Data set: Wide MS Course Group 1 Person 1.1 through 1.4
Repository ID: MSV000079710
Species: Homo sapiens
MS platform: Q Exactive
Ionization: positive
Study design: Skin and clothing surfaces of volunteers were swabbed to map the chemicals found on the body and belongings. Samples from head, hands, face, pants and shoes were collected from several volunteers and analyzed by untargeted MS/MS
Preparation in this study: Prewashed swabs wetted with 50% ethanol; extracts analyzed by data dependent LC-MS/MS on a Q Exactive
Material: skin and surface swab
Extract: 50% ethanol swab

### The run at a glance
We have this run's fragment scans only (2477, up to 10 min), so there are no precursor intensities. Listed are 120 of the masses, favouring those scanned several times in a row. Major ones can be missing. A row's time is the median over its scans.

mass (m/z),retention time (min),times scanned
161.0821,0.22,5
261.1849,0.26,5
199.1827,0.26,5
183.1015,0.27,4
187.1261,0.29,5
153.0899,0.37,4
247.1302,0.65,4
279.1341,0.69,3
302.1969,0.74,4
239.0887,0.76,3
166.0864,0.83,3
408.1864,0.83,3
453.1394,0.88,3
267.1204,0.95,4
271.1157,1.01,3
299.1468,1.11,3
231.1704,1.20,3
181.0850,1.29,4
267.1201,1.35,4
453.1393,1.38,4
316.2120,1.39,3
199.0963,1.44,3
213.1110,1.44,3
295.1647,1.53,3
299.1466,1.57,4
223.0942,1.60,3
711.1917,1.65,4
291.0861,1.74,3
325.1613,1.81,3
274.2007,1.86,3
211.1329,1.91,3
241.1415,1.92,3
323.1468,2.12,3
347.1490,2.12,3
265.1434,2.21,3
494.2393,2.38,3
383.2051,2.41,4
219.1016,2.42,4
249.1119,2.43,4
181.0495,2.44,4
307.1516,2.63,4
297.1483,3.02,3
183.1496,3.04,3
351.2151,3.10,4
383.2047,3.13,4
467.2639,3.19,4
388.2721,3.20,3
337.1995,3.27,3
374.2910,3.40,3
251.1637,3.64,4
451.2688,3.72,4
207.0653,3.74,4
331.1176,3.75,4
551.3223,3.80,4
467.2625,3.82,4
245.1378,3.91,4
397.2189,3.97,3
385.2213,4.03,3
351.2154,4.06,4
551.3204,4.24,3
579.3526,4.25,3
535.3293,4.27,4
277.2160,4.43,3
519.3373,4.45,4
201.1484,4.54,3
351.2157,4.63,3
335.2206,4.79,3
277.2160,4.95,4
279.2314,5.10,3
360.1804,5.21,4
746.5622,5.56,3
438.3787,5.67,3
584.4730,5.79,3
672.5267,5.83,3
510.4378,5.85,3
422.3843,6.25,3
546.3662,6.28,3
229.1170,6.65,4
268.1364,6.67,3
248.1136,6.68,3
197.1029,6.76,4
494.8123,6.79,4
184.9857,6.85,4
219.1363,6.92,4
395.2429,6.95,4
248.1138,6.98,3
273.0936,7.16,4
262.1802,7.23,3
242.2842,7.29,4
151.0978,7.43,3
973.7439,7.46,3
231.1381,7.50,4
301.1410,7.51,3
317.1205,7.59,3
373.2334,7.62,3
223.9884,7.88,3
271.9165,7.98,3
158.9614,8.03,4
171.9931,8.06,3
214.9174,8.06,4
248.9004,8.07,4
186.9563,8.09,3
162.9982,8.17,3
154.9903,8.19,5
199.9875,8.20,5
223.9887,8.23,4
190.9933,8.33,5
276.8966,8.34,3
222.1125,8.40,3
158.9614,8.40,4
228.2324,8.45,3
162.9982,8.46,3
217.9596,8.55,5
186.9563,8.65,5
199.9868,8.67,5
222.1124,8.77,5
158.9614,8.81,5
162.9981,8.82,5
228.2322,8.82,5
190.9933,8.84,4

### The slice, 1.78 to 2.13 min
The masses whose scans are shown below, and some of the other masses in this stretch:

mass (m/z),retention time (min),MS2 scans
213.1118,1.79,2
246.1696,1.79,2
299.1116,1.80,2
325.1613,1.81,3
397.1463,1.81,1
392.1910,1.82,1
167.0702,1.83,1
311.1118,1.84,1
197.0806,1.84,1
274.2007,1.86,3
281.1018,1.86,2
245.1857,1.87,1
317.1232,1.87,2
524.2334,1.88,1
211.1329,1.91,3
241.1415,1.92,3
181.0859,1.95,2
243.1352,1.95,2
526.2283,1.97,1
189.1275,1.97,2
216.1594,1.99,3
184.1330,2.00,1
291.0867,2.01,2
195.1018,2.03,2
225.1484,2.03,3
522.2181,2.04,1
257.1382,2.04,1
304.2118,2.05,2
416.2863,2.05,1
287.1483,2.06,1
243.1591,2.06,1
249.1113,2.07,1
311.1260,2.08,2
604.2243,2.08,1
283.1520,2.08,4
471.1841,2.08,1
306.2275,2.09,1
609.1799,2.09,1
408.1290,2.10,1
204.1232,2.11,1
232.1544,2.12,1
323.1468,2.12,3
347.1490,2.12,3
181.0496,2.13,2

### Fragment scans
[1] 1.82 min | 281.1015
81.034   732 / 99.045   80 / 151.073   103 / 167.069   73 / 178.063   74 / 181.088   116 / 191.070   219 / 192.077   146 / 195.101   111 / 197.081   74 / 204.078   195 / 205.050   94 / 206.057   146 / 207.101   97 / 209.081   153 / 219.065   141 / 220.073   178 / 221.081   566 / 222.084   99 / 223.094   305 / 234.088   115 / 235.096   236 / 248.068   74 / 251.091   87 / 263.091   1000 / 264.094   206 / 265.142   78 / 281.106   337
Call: Ion formula C14H17O6+; adduct and structure open.
Peak formulas, by exact mass:
m/z 81.034 C5H5O+
m/z 99.045 C5H7O2+
m/z 191.070 C11H11O3+ (C3H6O3 lost)
m/z 192.077 C11H12O3+•
m/z 195.101 C11H15O3+ (C3H2O3 lost)
m/z 197.081 C10H13O4+ (C4H4O2 lost)
m/z 204.078 C12H12O3+•
m/z 205.050 C11H9O4+ (C3H8O2 lost)
m/z 206.057 C11H10O4+•
m/z 207.101 C12H15O3+ (C2H2O3 lost)
m/z 209.081 C11H13O4+ (C3H4O2 lost)
m/z 219.065 C12H11O4+ (C2H6O2 lost)
m/z 220.073 C12H12O4+•
m/z 221.081 C12H13O4+ (C2H4O2 lost)
m/z 234.088 C13H14O4+•
m/z 235.096 C13H15O4+ (CH2O2 lost)
m/z 251.091 C13H15O5+ (CH2O lost)
m/z 263.091 C14H15O5+ (H2O lost)

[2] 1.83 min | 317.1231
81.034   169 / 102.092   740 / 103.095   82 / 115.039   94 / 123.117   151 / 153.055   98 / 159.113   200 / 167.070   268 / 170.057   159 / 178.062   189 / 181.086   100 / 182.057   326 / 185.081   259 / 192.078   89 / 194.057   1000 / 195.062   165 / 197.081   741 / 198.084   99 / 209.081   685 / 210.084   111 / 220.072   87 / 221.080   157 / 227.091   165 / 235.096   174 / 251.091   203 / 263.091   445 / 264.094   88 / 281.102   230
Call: C14H21O8+; most likely C14H20O8 as [M+H]+. No structure assigned.
Peak formulas, by exact mass:
m/z 81.034 C5H5O+
m/z 115.039 C5H7O3+
m/z 123.117 C9H15+
m/z 153.055 C8H9O3+
m/z 167.070 C9H11O3+
m/z 170.057 C8H10O4+•
m/z 178.062 C10H10O3+•
m/z 181.086 C10H13O3+
m/z 182.057 C9H10O4+•
m/z 185.081 C9H13O4+
m/z 194.057 C10H10O4+•
m/z 197.081 C10H13O4+
m/z 209.081 C11H13O4+
m/z 221.080 C12H13O4+
m/z 227.091 C11H15O5+ (C3H6O3 lost)
m/z 235.096 C13H15O4+
m/z 251.091 C13H15O5+
m/z 263.091 C14H15O5+ (3 H2O lost)
m/z 281.102 C14H17O6+ (2 H2O lost)

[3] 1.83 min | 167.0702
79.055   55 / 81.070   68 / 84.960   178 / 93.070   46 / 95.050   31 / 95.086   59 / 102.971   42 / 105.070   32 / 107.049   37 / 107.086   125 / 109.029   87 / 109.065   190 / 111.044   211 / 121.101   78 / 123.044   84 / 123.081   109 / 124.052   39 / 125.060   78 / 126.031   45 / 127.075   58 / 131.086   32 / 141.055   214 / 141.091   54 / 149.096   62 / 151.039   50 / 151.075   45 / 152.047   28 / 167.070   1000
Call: Ion formula C9H11O3+; adduct and structure open.
Peak formulas, by exact mass:
m/z 79.055 C6H7+ (C3H4O3 lost)
m/z 81.070 C6H9+ (C3H2O3 lost)
m/z 93.070 C7H9+ (C2H2O3 lost)
m/z 95.050 C6H7O+ (C3H4O2 lost)
m/z 95.086 C7H11+ (C2O3 lost)
m/z 105.070 C8H9+ (CH2O3 lost)
m/z 107.049 C7H7O+ (C2H4O2 lost)
m/z 109.029 C6H5O2+ (C3H6O lost)
m/z 109.065 C7H9O+ (C2H2O2 lost)
m/z 111.044 C6H7O2+ (C3H4O lost)
m/z 123.044 C7H7O2+ (C2H4O lost)
m/z 124.052 C7H8O2+•
m/z 125.060 C7H9O2+ (C2H2O lost)
m/z 126.031 C6H6O3+•
m/z 141.055 C7H9O3+ (C2H2 lost)
m/z 151.039 C8H7O3+ (CH4 lost)
m/z 152.047 C8H8O3+•
m/z 167.070 precursor

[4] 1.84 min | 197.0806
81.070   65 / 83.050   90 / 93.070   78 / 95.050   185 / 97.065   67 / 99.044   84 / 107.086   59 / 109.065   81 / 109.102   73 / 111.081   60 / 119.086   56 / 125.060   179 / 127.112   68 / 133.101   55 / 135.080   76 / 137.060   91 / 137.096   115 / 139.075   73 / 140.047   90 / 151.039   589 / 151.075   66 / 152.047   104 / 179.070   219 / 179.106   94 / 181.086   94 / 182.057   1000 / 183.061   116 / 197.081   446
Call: Ion formula C10H13O4+; adduct and structure open.
Peak formulas, by exact mass:
m/z 81.070 C6H9+
m/z 83.050 C5H7O+
m/z 93.070 C7H9+
m/z 95.050 C6H7O+
m/z 97.065 C6H9O+
m/z 99.044 C5H7O2+ (C5H6O2 lost)
m/z 107.086 C8H11+ (C2H2O4 lost)
m/z 109.065 C7H9O+ (C3H4O3 lost)
m/z 109.102 C8H13+ (C2O4 lost)
m/z 111.081 C7H11O+ (C3H2O3 lost)
m/z 119.086 C9H11+ (CH2O4 lost)
m/z 125.060 C7H9O2+ (C3H4O2 lost)
m/z 135.080 C9H11O+ (CH2O3 lost)
m/z 137.060 C8H9O2+ (C2H4O2 lost)
m/z 139.075 C8H11O2+ (C2H2O2 lost)
m/z 151.039 C8H7O3+ (C2H6O lost)
m/z 151.075 C9H11O2+ (CH2O2 lost)
m/z 152.047 C8H8O3+•
m/z 179.070 C10H11O3+ (H2O lost)
m/z 182.057 C9H10O4+•
m/z 197.081 precursor

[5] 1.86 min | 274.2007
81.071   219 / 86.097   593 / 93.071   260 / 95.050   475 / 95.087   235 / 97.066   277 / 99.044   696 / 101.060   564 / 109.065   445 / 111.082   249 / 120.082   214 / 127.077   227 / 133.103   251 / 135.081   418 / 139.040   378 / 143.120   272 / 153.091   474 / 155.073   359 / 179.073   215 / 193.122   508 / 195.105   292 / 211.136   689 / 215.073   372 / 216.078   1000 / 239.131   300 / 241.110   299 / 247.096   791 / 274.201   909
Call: Best ion formula, uncertain: C14H28NO4+. A better scan would help confirm this.

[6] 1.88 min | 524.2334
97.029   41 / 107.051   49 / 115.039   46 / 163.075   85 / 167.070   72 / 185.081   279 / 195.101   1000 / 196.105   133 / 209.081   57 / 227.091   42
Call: C22H38NO13+; most likely C22H34O13 as [M+NH4]+. No structure assigned.
Peak formulas, by exact mass:
m/z 97.029 C5H5O2+
m/z 115.039 C5H7O3+
m/z 163.075 C10H11O2+
m/z 167.070 C9H11O3+
m/z 185.081 C9H13O4+
m/z 195.101 C11H15O3+
m/z 209.081 C11H13O4+
m/z 227.091 C11H15O5+

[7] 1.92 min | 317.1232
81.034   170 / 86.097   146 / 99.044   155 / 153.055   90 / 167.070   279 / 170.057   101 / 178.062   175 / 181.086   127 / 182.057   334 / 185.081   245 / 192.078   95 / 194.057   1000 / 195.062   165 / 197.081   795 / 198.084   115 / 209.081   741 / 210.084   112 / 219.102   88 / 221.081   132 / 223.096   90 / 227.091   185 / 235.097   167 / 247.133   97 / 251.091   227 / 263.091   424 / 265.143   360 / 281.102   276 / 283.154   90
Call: Losses from the precursor: 2 H2O to 281.102, 3 H2O to 263.091, C5H8O4 to 185.081. Fragments with one fitting formula: 99.044 C5H7O2+, 86.097 C5H12N+, 81.034 C5H5O+.

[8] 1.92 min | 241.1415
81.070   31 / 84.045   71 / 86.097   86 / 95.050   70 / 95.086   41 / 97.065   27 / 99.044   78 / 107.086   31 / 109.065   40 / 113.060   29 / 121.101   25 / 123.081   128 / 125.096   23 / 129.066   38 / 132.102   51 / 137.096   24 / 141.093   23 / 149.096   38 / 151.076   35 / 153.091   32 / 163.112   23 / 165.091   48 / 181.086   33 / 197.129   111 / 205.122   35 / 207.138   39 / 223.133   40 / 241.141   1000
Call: Fragments with one fitting formula: 86.097 C5H12N+. Often a marker: 86.097 (leucine or isoleucine immonium); isomers are possible.

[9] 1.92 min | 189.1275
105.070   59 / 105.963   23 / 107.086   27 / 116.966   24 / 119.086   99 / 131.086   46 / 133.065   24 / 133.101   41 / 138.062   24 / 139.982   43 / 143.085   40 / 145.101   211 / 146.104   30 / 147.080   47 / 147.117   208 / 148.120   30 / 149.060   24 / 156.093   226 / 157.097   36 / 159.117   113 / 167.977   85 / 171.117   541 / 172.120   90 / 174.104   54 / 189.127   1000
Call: Ion formula C13H17O+; adduct and structure open.
Peak formulas, by exact mass:
m/z 105.070 C8H9+ (C5H8O lost)
m/z 107.086 C8H11+ (C5H6O lost)
m/z 119.086 C9H11+ (C4H6O lost)
m/z 131.086 C10H11+ (C3H6O lost)
m/z 133.065 C9H9O+ (C4H8 lost)
m/z 133.101 C10H13+ (C3H4O lost)
m/z 143.085 C11H11+ (C2H6O lost)
m/z 145.101 C11H13+ (C2H4O lost)
m/z 147.080 C10H11O+ (C3H6 lost)
m/z 147.117 C11H15+ (C2H2O lost)
m/z 156.093 C12H12+•
m/z 159.117 C12H15+ (CH2O lost)
m/z 171.117 C13H15+ (H2O lost)
m/z 174.104 C12H14O+•
m/z 189.127 precursor

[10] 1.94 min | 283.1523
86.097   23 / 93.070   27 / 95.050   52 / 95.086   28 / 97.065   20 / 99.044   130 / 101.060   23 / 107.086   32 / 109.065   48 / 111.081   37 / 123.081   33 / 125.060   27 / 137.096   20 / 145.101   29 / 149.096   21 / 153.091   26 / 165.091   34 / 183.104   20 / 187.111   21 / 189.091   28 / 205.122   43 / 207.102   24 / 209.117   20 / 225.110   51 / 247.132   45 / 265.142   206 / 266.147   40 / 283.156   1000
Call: Losses from the precursor: H2O to 265.142, 2 H2O to 247.132. Fragments with one fitting formula: 149.096 C10H13O+, 145.101 C11H13+, 137.096 C9H13O+, 125.060 C7H9O2+, 111.081 C7H11O+, 107.086 C8H11+, 101.060 C5H9O2+, 99.044 C5H7O2+, 97.065 C6H9O+, 95.086 C7H11+, 93.070 C7H9+, 86.097 C5H12N+.

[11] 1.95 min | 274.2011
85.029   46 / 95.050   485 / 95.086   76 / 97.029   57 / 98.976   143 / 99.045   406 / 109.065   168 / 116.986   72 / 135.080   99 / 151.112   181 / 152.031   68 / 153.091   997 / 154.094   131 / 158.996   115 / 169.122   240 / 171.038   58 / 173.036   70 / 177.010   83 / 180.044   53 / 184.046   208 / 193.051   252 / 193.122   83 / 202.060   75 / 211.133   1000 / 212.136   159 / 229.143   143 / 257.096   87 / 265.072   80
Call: C14H28NO4+; most likely C14H24O4 as [M+NH4]+. No structure assigned.
Peak formulas, by exact mass:
m/z 85.029 C4H5O2+
m/z 95.050 C6H7O+
m/z 95.086 C7H11+
m/z 97.029 C5H5O2+
m/z 99.045 C5H7O2+
m/z 109.065 C7H9O+
m/z 135.080 C9H11O+
m/z 169.122 C10H17O2+
m/z 193.122 C12H17O2+
m/z 211.133 C12H19O3+
m/z 229.143 C12H21O4+ (C2H7N lost)

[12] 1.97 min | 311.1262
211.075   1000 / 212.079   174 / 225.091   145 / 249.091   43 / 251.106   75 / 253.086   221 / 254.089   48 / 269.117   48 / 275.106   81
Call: Candidate ion formulas, none certain: C19H19O4+ 0.27; C11H23N2O6S+ 0.23.

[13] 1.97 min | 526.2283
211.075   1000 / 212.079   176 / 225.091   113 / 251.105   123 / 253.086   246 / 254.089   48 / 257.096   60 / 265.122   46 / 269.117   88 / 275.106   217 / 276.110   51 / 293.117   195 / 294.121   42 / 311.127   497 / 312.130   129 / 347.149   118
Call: C25H36NO11+; most likely C25H32O11 as [M+NH4]+. No structure assigned. Class: Diarylheptanoids.
Peak formulas, by exact mass:
m/z 211.075 C14H11O2+
m/z 225.091 C15H13O2+
m/z 253.086 C16H13O3+
m/z 257.096 C19H13O+
m/z 265.122 C18H17O2+
m/z 269.117 C17H17O3+
m/z 275.106 C19H15O2+
m/z 347.149 C19H23O6+

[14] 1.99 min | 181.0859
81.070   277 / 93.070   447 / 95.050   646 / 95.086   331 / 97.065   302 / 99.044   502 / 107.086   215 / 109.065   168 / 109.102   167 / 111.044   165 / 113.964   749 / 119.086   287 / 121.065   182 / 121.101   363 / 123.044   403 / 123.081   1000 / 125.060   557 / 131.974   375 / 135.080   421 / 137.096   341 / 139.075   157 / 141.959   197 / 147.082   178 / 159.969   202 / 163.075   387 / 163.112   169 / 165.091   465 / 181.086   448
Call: Best ion formula, uncertain: C10H13O3+.
Peak formulas, by exact mass:
m/z 81.070 C6H9+
m/z 93.070 C7H9+ (C3H4O3 lost)
m/z 95.050 C6H7O+ (C4H6O2 lost)
m/z 95.086 C7H11+ (C3H2O3 lost)
m/z 97.065 C6H9O+ (C4H4O2 lost)
m/z 99.044 C5H7O2+ (C5H6O lost)
m/z 107.086 C8H11+ (C2H2O3 lost)
m/z 109.065 C7H9O+ (C3H4O2 lost)
m/z 109.102 C8H13+ (C2O3 lost)
m/z 111.044 C6H7O2+ (C4H6O lost)
m/z 119.086 C9H11+ (CH2O3 lost)
m/z 121.065 C8H9O+ (C2H4O2 lost)
m/z 123.044 C7H7O2+ (C3H6O lost)
m/z 125.060 C7H9O2+ (C3H4O lost)
m/z 135.080 C9H11O+ (CH2O2 lost)
m/z 137.096 C9H13O+ (CO2 lost)
m/z 139.075 C8H11O2+ (C2H2O lost)
m/z 163.075 C10H11O2+ (H2O lost)
m/z 181.086 precursor

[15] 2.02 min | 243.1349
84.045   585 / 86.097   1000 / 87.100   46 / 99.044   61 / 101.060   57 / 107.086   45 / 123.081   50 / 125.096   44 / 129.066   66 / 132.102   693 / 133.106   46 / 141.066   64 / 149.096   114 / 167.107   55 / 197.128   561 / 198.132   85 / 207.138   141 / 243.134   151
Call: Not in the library, but it fragments like Pyroglutamylvaline (CC(C)C(NC(=O)C1CCC(=O)N1)C(=O)O) offset by +14.0157 = +CH2. (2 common, 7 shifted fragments) Ion C11H19N2O4+, neutral C11H18N2O4. The formula is firmer than the structure.
Peak formulas, by exact mass:
m/z 84.045 C4H6NO+
m/z 86.097 C5H12N+
m/z 129.066 C5H9N2O2+
m/z 132.102 C6H14NO2+
m/z 197.128 C10H17N2O2+ (CH2O2 lost)
m/z 243.134 precursor

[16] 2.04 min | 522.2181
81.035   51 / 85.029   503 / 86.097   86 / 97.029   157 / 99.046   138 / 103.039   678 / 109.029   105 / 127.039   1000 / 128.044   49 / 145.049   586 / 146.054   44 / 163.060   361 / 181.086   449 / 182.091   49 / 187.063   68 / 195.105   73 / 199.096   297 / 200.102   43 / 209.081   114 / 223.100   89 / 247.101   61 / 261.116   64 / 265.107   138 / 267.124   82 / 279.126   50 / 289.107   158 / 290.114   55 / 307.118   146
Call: C22H36NO13+; most likely C22H32O13 as [M+NH4]+. No structure assigned.
Peak formulas, by exact mass:
m/z 85.029 C4H5O2+
m/z 97.029 C5H5O2+
m/z 103.039 C4H7O3+
m/z 109.029 C6H5O2+
m/z 127.039 C6H7O3+
m/z 145.049 C6H9O4+
m/z 163.060 C6H11O5+
m/z 181.086 C10H13O3+
m/z 199.096 C10H15O4+
m/z 209.081 C11H13O4+
m/z 265.107 C14H17O5+

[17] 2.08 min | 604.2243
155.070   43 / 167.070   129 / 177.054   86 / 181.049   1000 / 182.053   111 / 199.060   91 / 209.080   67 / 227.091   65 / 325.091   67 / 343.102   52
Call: C26H38NO15+; most likely C26H34O15 as [M+NH4]+. No structure assigned. Class: Tannins.
Peak formulas, by exact mass:
m/z 155.070 C8H11O3+
m/z 167.070 C9H11O3+
m/z 177.054 C10H9O3+
m/z 181.049 C9H9O4+
m/z 199.060 C9H11O5+
m/z 209.080 C11H13O4+
m/z 227.091 C11H15O5+
m/z 325.091 C15H17O8+
m/z 343.102 C15H19O9+
Possible structures for C26H34O15 [M+NH4]+ (probability):
COc1cc(C(=O)OCC2OC(OC(CO)C(O)c3cc(OC)c(O)c(OC)c3)C(O)C(O)C2O)cc(OC)c1O (45%)
COc1cc(C(=O)OCC2OC(Oc3c(OC)cc(C(O)C(O)CO)cc3OC)C(O)C(O)C2O)cc(OC)c1O (in silico) (10%)
something else (45%)

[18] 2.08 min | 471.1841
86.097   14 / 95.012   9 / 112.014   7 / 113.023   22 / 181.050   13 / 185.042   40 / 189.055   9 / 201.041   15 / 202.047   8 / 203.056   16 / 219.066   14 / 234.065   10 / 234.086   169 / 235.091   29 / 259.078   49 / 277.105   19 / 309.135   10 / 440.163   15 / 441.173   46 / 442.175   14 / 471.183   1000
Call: C20H32NaO11+; most likely C20H32O11 as [M+Na]+. No structure assigned. Class: Benzene and substituted derivatives.
Peak formulas, by exact mass:
m/z 113.023 C5H5O3+
m/z 181.050 C9H9O4+
m/z 185.042 C6H10NaO5+
m/z 189.055 C11H9O3+
m/z 201.041 C8H9O6+
m/z 203.056 C8H11O6+
m/z 219.066 C12H11O4+
m/z 234.086 C11H15NaO4+•
m/z 259.078 C9H16NaO7+
m/z 277.105 C13H18NaO5+
m/z 441.173 C19H30NaO10+ (CH2O lost)
m/z 471.183 precursor
Possible structures for C20H32O11 [M+Na]+ (probability):
COc1cc(CCCO)cc(OC)c1OC(CO)COC1OC(CO)C(O)C(O)C1O (in silico) (19%)
COc1cc(OC(CO)COC2OC(CO)C(O)C(O)C2O)c(OC)cc1CCCO (13%)
something else (68%)

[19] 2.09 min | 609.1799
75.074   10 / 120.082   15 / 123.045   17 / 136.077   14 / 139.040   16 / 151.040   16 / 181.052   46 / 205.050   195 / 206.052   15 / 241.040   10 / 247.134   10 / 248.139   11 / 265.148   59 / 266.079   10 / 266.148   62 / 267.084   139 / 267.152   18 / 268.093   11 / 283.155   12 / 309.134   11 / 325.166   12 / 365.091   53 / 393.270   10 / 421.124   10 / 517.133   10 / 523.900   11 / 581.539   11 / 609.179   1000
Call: Appears at about the same time as scan 17, and together they fit one molecule, C26H34O15, as [M+NH4]+ there and [M+Na]+ here. The ion is then C26H34NaO15+.
Peak formulas, by exact mass:
m/z 123.045 C7H7O2+
m/z 205.050 C11H9O4+
m/z 267.084 C11H16NaO6+
m/z 283.155 C15H23O5+
m/z 309.134 C16H21O6+
m/z 325.166 C17H25O6+
m/z 609.179 precursor

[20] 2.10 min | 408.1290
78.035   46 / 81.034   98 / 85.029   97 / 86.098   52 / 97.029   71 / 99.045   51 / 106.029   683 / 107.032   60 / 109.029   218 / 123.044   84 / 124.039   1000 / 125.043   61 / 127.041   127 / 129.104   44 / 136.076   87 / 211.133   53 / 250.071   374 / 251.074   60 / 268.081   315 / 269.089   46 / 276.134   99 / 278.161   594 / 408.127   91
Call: C19H22NO9+; most likely C19H21NO9 as [M+H]+. No structure assigned. Class: Organooxygen compounds.
Peak formulas, by exact mass:
m/z 81.034 C5H5O+
m/z 85.029 C4H5O2+
m/z 97.029 C5H5O2+
m/z 99.045 C5H7O2+
m/z 106.029 C6H4NO+
m/z 109.029 C6H5O2+
m/z 123.044 C7H7O2+
m/z 124.039 C6H6NO2+
m/z 136.076 C8H10NO+
m/z 250.071 C12H12NO5+
m/z 268.081 C12H14NO6+
m/z 408.127 precursor
Possible structures for C19H21NO9 [M+H]+ (probability):
COc1cc(O)ccc1OC1OC(COC(=O)c2cccnc2)C(O)C(O)C1O (in silico) (7%)
COc1cc(OC2OC(COC(=O)c3cccnc3)C(O)C(O)C2O)ccc1O (in silico) (3%)
something else (90%)

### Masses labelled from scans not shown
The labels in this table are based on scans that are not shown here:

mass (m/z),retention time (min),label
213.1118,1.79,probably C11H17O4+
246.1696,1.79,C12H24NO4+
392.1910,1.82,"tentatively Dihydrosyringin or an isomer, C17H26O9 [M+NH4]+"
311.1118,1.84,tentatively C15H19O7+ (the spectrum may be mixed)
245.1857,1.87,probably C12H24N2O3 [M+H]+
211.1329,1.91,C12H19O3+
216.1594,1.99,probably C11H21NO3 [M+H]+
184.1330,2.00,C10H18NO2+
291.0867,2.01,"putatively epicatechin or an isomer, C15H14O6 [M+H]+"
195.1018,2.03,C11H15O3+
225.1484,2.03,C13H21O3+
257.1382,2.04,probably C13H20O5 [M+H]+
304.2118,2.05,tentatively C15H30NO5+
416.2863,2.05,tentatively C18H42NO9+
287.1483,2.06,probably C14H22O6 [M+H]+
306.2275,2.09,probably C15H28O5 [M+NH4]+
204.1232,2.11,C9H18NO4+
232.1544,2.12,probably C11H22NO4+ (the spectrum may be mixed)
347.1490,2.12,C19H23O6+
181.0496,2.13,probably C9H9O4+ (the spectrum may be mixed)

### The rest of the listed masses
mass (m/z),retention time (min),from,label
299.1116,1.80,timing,probably [M+H-H2O]+ of the molecule that gives 317.1232 (C14H20O8)
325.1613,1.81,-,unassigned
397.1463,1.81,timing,probably [M+Na]+ of the molecule that gives 392.1910 (tentatively Dihydrosyringin or an isomer)
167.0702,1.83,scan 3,C9H11O3+
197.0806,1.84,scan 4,C10H13O4+
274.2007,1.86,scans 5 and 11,probably C14H24O4 [M+NH4]+
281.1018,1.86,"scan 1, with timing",probably [M+H-2H2O]+ of the molecule that gives 317.1232 (C14H20O8)
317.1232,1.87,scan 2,probably C14H20O8 [M+H]+
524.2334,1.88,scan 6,probably C22H34O13 [M+NH4]+
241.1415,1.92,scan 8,unassigned
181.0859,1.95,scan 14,tentatively C10H13O3+
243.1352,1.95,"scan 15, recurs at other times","C11H19N2O4+ (perhaps background, or a peak's tail)"
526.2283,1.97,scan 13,probably C25H32O11 [M+NH4]+
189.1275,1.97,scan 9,C13H17O+
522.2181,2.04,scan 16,probably C22H32O13 [M+NH4]+
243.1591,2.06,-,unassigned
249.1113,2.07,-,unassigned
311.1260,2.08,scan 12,unassigned
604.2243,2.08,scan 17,probably C26H34O15 [M+NH4]+
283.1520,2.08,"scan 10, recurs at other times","unassigned (perhaps background, or a peak's tail)"
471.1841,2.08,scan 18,probably C20H32O11 [M+Na]+
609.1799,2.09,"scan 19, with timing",probably [M+Na]+ of the molecule that gives 604.2243 (C26H34O15)
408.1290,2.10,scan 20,probably C19H21NO9 [M+H]+
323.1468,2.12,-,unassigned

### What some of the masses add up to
- At 1.82 min, 2 masses probably come from one molecule, tentatively Dihydrosyringin or an isomer (C17H26O9): 392.1910 [M+NH4]+ and 397.1463 [M+Na]+.
- At 1.87 min, 3 masses probably come from one molecule, C14H20O8: 317.1232 [M+H]+, 299.1116 [M+H-H2O]+ and 281.1018 [M+H-2H2O]+.
- At 2.08 min, 2 masses probably come from one molecule, C26H34O15: 604.2243 [M+NH4]+ and 609.1799 [M+Na]+.